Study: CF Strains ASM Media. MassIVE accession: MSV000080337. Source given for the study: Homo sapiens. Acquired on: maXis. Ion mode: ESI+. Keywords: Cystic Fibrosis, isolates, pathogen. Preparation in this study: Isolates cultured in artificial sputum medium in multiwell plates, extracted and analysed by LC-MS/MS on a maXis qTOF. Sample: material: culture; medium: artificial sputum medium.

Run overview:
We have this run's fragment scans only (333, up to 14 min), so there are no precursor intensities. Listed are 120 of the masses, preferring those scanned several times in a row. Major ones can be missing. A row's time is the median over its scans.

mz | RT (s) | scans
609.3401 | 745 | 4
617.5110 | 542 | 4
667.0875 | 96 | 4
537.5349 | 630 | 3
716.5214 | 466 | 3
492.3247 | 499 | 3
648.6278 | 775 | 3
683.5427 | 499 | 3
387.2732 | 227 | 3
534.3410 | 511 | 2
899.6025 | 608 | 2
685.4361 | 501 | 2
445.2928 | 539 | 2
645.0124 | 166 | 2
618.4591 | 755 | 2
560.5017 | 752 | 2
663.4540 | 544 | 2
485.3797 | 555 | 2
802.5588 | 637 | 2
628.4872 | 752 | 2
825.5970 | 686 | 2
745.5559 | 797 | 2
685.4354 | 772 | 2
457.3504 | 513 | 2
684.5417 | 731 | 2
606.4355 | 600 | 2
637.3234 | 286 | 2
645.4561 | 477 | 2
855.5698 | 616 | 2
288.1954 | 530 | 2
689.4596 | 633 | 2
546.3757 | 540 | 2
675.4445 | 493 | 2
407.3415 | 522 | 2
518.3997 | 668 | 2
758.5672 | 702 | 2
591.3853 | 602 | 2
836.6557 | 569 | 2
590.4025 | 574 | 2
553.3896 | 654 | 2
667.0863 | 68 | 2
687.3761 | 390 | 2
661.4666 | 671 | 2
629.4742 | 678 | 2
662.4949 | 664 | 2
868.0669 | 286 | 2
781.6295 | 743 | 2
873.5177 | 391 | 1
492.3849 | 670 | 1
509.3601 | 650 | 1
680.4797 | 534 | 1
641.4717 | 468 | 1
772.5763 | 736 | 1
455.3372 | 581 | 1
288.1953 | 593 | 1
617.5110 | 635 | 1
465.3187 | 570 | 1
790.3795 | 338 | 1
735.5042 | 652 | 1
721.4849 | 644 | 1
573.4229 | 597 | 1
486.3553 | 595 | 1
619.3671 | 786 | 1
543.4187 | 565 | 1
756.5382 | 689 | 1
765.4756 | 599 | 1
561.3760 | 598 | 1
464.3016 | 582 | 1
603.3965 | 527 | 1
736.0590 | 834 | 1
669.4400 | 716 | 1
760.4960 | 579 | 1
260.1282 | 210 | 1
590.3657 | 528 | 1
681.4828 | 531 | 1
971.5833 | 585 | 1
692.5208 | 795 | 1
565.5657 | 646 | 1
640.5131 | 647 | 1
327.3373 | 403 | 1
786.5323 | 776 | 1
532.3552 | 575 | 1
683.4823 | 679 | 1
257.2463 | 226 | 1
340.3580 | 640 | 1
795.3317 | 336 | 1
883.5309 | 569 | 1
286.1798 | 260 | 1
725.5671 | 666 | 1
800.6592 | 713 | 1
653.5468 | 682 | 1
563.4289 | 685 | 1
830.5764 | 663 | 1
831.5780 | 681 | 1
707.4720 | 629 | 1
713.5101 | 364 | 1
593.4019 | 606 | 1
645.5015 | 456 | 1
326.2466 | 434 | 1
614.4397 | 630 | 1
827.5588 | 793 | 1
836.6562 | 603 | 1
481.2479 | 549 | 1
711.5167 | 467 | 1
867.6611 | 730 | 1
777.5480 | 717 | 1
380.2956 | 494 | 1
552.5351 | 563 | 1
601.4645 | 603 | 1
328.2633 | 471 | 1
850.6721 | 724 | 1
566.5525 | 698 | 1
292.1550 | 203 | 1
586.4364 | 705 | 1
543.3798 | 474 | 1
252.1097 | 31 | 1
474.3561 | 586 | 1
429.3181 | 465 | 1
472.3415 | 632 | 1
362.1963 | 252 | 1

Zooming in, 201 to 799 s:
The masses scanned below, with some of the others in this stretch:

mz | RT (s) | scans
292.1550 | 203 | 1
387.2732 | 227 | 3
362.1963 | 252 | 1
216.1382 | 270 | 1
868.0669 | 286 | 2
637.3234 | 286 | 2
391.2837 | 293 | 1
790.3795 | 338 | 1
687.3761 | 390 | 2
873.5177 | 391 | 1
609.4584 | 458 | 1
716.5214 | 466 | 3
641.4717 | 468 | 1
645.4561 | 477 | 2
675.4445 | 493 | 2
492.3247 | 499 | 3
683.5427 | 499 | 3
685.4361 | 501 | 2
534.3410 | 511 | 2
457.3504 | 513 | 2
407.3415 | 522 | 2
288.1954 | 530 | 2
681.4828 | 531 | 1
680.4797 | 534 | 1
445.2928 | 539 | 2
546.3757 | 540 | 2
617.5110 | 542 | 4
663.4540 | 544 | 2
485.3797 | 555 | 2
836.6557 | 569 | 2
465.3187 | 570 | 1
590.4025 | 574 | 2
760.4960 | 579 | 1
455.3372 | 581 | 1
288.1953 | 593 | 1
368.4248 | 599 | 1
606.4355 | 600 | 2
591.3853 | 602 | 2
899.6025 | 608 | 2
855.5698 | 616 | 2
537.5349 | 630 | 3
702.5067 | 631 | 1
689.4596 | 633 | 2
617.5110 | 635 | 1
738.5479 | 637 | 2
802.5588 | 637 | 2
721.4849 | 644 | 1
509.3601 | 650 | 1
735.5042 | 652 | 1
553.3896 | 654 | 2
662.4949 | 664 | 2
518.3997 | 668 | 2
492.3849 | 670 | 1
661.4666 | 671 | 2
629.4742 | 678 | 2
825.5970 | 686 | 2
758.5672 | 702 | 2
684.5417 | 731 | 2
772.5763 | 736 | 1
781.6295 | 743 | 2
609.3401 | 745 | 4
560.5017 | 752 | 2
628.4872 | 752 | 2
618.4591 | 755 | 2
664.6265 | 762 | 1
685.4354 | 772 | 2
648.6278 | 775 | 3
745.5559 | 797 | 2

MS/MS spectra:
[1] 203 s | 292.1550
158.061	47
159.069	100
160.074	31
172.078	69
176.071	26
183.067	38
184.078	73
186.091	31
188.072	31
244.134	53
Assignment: Ion C16H22NO4+, likely [M+H]+ of C16H21NO4; structure open.

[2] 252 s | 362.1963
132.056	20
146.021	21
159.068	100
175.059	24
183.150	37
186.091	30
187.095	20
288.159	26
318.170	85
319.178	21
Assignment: Best ion formula, uncertain: C20H28NO5+. (p = 0.55)

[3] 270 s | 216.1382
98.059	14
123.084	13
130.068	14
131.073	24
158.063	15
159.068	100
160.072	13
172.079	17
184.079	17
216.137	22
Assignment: Ion C14H18NO+, likely [M+H]+ of C14H17NO; structure open. (p = 0.98). Class: Quinolines and derivatives.
Ranked candidates for C14H17NO [M+H]+: Pseudane V, CCCCCc1cc(=O)c2ccccc2[nH]1 21%; 2-isopentylquinoline-4-one, CC(C)CCc1cc(=O)c2ccccc2[nH]1 5%; none of these 74%

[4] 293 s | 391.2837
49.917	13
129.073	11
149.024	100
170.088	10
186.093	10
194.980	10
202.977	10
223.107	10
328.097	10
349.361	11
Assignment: Ion formula C24H39O4+; adduct and structure open. (p = 0.93) Class: Benzene and substituted derivatives.

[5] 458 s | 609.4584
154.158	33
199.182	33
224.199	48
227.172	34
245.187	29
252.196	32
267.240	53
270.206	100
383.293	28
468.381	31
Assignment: By mass alone: 154.158 C10H20N+. No formula scored well. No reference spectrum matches.

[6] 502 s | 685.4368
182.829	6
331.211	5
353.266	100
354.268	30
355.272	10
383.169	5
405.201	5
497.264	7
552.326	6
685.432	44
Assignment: Best ion formula, uncertain: C42H63NaO4P+. This ion alone may not settle the call.

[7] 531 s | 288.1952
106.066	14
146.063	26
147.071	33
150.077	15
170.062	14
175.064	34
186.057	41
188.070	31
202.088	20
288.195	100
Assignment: Best ion formula, uncertain: C18H26NO2+.

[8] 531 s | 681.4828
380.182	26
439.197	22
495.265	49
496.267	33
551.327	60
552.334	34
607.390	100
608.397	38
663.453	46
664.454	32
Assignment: Neutral losses: NH3 to 664.454. Best ion formula, uncertain: C42H67NO4P+. What was isolated is the M+1 isotope of that ion. (p = 0.78)

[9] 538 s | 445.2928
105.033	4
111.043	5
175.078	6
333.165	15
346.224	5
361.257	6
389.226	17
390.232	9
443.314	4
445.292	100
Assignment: Best ion formula, uncertain: C25H42NaO5+. This ion alone may not settle the call.

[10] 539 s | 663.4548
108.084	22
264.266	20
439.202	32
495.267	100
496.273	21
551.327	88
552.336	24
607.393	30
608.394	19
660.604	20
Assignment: Neutral losses: C4H8 to 607.393. [M+H]+ of C42H63O4P; best candidate, uncertain: Tris(2,4-di-tert-butylphenyl)phosphate, CC(C)(C)c1ccc(OP(=O)(Oc2ccc(C(C)(C)C)cc2C(C)(C)C)Oc2ccc(C(C)(C)C)cc2C(C)(C)C)c(C(C)(C)C)c1.

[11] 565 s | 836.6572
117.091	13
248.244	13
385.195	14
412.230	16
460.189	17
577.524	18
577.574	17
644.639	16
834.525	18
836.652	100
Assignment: Best ion formula, uncertain: C47H92NNaO7P+. This ion alone may not settle the call. (p = 0.62)

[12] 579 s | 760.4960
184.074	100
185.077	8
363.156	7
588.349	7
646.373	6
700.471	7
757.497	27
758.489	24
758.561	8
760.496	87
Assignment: Level 4: C43H71NO8P+.

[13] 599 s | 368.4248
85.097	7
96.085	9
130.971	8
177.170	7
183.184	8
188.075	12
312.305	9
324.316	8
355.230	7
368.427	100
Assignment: Best ion formula, uncertain: C25H54N+. A better scan would help confirm this.

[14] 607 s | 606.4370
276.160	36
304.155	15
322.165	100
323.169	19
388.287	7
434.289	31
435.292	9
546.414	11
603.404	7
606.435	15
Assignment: Neutral losses: C2H4O2 to 546.414. Ranked ion formulas (unconfirmed): C35H60NO7+ 0.55. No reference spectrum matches.

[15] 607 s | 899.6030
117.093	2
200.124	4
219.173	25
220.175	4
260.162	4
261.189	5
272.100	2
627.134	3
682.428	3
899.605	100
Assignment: Best ion formula, uncertain: C56H83O9+. This ion alone may not settle the call. (p = 0.65)

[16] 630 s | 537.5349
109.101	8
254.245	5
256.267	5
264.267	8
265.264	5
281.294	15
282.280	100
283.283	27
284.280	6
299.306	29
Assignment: Ion C34H69N2O2+, likely [M+H]+ of C34H68N2O2; structure open. (p = 0.79).
Ranked candidates for C34H68N2O2 [M+H]+: N-[2-(hexadecanoylamino)ethyl]hexadecanamide, CCCCCCCCCCCCCCCC(=O)NCCNC(=O)CCCCCCCCCCCCCCC 29%; 2-hexyl-N-[2-(2-hexyldecanoylamino)ethyl]decanamide, CCCCCCCCC(CCCCCC)C(=O)NCCNC(=O)C(CCCCCC)CCCCCCCC 6%; none of these 65%

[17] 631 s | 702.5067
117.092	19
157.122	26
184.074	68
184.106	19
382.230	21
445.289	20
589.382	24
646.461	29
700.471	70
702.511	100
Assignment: phosphatidylcholine; PC 30:2; C38H72NO8P; [M+H]+.

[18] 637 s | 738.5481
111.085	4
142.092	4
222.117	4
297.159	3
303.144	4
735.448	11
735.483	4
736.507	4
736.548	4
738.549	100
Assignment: Ion formula C40H77NNaO9+; adduct and structure open. This ion alone may not settle the call.

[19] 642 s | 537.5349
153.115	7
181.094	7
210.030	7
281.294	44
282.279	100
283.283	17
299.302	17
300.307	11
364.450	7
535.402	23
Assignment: Best ion formula, uncertain: C34H69N2O2+. (p = 0.69).
Ranked candidates for C34H68N2O2 [M+H]+: N-[2-(hexadecanoylamino)ethyl]hexadecanamide, CCCCCCCCCCCCCCCC(=O)NCCNC(=O)CCCCCCCCCCCCCCC 20%; 2-hexyl-N-[2-(2-hexyldecanoylamino)ethyl]decanamide, CCCCCCCCC(CCCCCC)C(=O)NCCNC(=O)C(CCCCCC)CCCCCCCC 3%; none of these 77%

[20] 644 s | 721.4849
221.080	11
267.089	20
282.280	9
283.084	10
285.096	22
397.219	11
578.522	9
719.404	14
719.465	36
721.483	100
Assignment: Best ion formula, uncertain: C39H71NaO8P+. This ion alone may not settle the call.

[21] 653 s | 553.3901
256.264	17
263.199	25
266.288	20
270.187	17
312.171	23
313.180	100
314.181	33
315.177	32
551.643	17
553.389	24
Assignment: Best ion formula, uncertain: C30H58NaO5S+. A better scan would help confirm this. Much of the strong signal is not assigned to this ion.

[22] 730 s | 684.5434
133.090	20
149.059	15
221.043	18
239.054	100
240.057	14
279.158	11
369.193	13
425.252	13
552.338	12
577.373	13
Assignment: No formula scored well. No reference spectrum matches.

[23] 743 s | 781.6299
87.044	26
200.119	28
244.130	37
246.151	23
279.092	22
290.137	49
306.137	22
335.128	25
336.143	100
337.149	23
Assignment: By mass alone: 87.044 C4H7O2+. No formula scored well. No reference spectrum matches.

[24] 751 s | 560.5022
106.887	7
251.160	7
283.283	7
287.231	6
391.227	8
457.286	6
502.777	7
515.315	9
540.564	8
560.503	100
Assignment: Ion formula C34H67NNaO3+; adduct and structure open. This ion alone may not settle the call.

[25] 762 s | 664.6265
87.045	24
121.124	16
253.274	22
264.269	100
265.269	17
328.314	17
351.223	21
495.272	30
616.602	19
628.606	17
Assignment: Neutral losses: 2 H2O to 628.606. Best ion formula, uncertain: C42H82NO4+.

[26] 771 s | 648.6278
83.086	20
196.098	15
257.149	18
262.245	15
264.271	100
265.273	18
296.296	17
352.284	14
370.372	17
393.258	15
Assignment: Best ion formula, uncertain: C42H82NO3+. Much of the strong signal is not assigned to this ion.

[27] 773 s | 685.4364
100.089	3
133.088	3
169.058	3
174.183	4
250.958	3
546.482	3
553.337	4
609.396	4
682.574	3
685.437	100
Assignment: Best ion formula, uncertain: C42H63NaO4P+. This ion alone may not settle the call.

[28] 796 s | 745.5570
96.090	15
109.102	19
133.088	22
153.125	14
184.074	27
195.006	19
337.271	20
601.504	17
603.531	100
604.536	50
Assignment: Neutral losses: C2H8NO4P to 604.536. By mass alone: 109.102 C8H13+. No formula scored well. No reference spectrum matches.

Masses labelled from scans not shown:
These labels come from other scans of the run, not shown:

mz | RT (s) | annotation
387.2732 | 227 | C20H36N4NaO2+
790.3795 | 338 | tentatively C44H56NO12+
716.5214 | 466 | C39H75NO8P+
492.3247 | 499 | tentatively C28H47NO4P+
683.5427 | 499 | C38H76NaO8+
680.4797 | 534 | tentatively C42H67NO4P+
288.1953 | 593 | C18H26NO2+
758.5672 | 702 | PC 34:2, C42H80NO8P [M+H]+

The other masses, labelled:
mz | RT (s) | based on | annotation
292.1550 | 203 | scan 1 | probably C16H21NO4 [M+H]+
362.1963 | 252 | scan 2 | tentatively C20H28NO5+
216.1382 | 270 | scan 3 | probably C14H17NO [M+H]+
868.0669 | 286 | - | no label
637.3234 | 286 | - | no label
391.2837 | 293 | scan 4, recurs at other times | C24H39O4+ (perhaps background, or a peak's tail)
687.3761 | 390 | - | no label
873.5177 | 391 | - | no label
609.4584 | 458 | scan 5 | no label
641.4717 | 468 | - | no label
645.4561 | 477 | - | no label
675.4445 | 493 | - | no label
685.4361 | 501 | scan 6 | tentatively C42H63NaO4P+
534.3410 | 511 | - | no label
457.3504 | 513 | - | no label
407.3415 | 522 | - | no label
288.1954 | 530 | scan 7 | tentatively C18H26NO2+
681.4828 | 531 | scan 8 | perhaps an isotope peak of C42H67NO4P+
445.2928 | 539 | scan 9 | tentatively C25H42NaO5+
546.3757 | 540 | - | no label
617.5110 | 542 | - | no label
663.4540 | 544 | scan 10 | tentatively Tris(2,4-di-tert-butylphenyl)phosphate, C42H63O4P [M+H]+, usually a lab contaminant
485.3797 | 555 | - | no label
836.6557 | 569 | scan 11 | tentatively C47H92NNaO7P+
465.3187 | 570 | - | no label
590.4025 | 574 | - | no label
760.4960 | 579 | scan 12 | C43H71NO8P+
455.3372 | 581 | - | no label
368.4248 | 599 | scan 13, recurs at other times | tentatively C25H54N+ (perhaps background, or a peak's tail)
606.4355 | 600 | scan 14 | no label
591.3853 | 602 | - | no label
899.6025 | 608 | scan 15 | tentatively C56H83O9+
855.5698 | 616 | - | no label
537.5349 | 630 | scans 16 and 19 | probably C34H68N2O2 [M+H]+
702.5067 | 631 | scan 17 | PC 30:2, C38H72NO8P [M+H]+
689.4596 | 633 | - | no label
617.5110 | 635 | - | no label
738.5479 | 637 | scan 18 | probably C40H77NNaO9+
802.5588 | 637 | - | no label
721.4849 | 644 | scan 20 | tentatively C39H71NaO8P+
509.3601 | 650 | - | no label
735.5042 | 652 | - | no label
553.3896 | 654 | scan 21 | tentatively C30H58NaO5S+ (the spectrum may be mixed)
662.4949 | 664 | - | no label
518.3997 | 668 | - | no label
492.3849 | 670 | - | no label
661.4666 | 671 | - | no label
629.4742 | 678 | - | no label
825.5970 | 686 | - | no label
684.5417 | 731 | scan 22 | no label
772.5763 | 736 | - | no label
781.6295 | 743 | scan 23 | no label
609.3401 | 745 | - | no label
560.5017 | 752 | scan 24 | probably C34H67NNaO3+
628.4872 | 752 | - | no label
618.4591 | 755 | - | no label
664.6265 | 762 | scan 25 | tentatively C42H82NO4+
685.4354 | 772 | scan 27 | tentatively C42H63NaO4P+
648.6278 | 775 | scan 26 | tentatively C42H82NO3+ (the spectrum may be mixed)
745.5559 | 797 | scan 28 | no label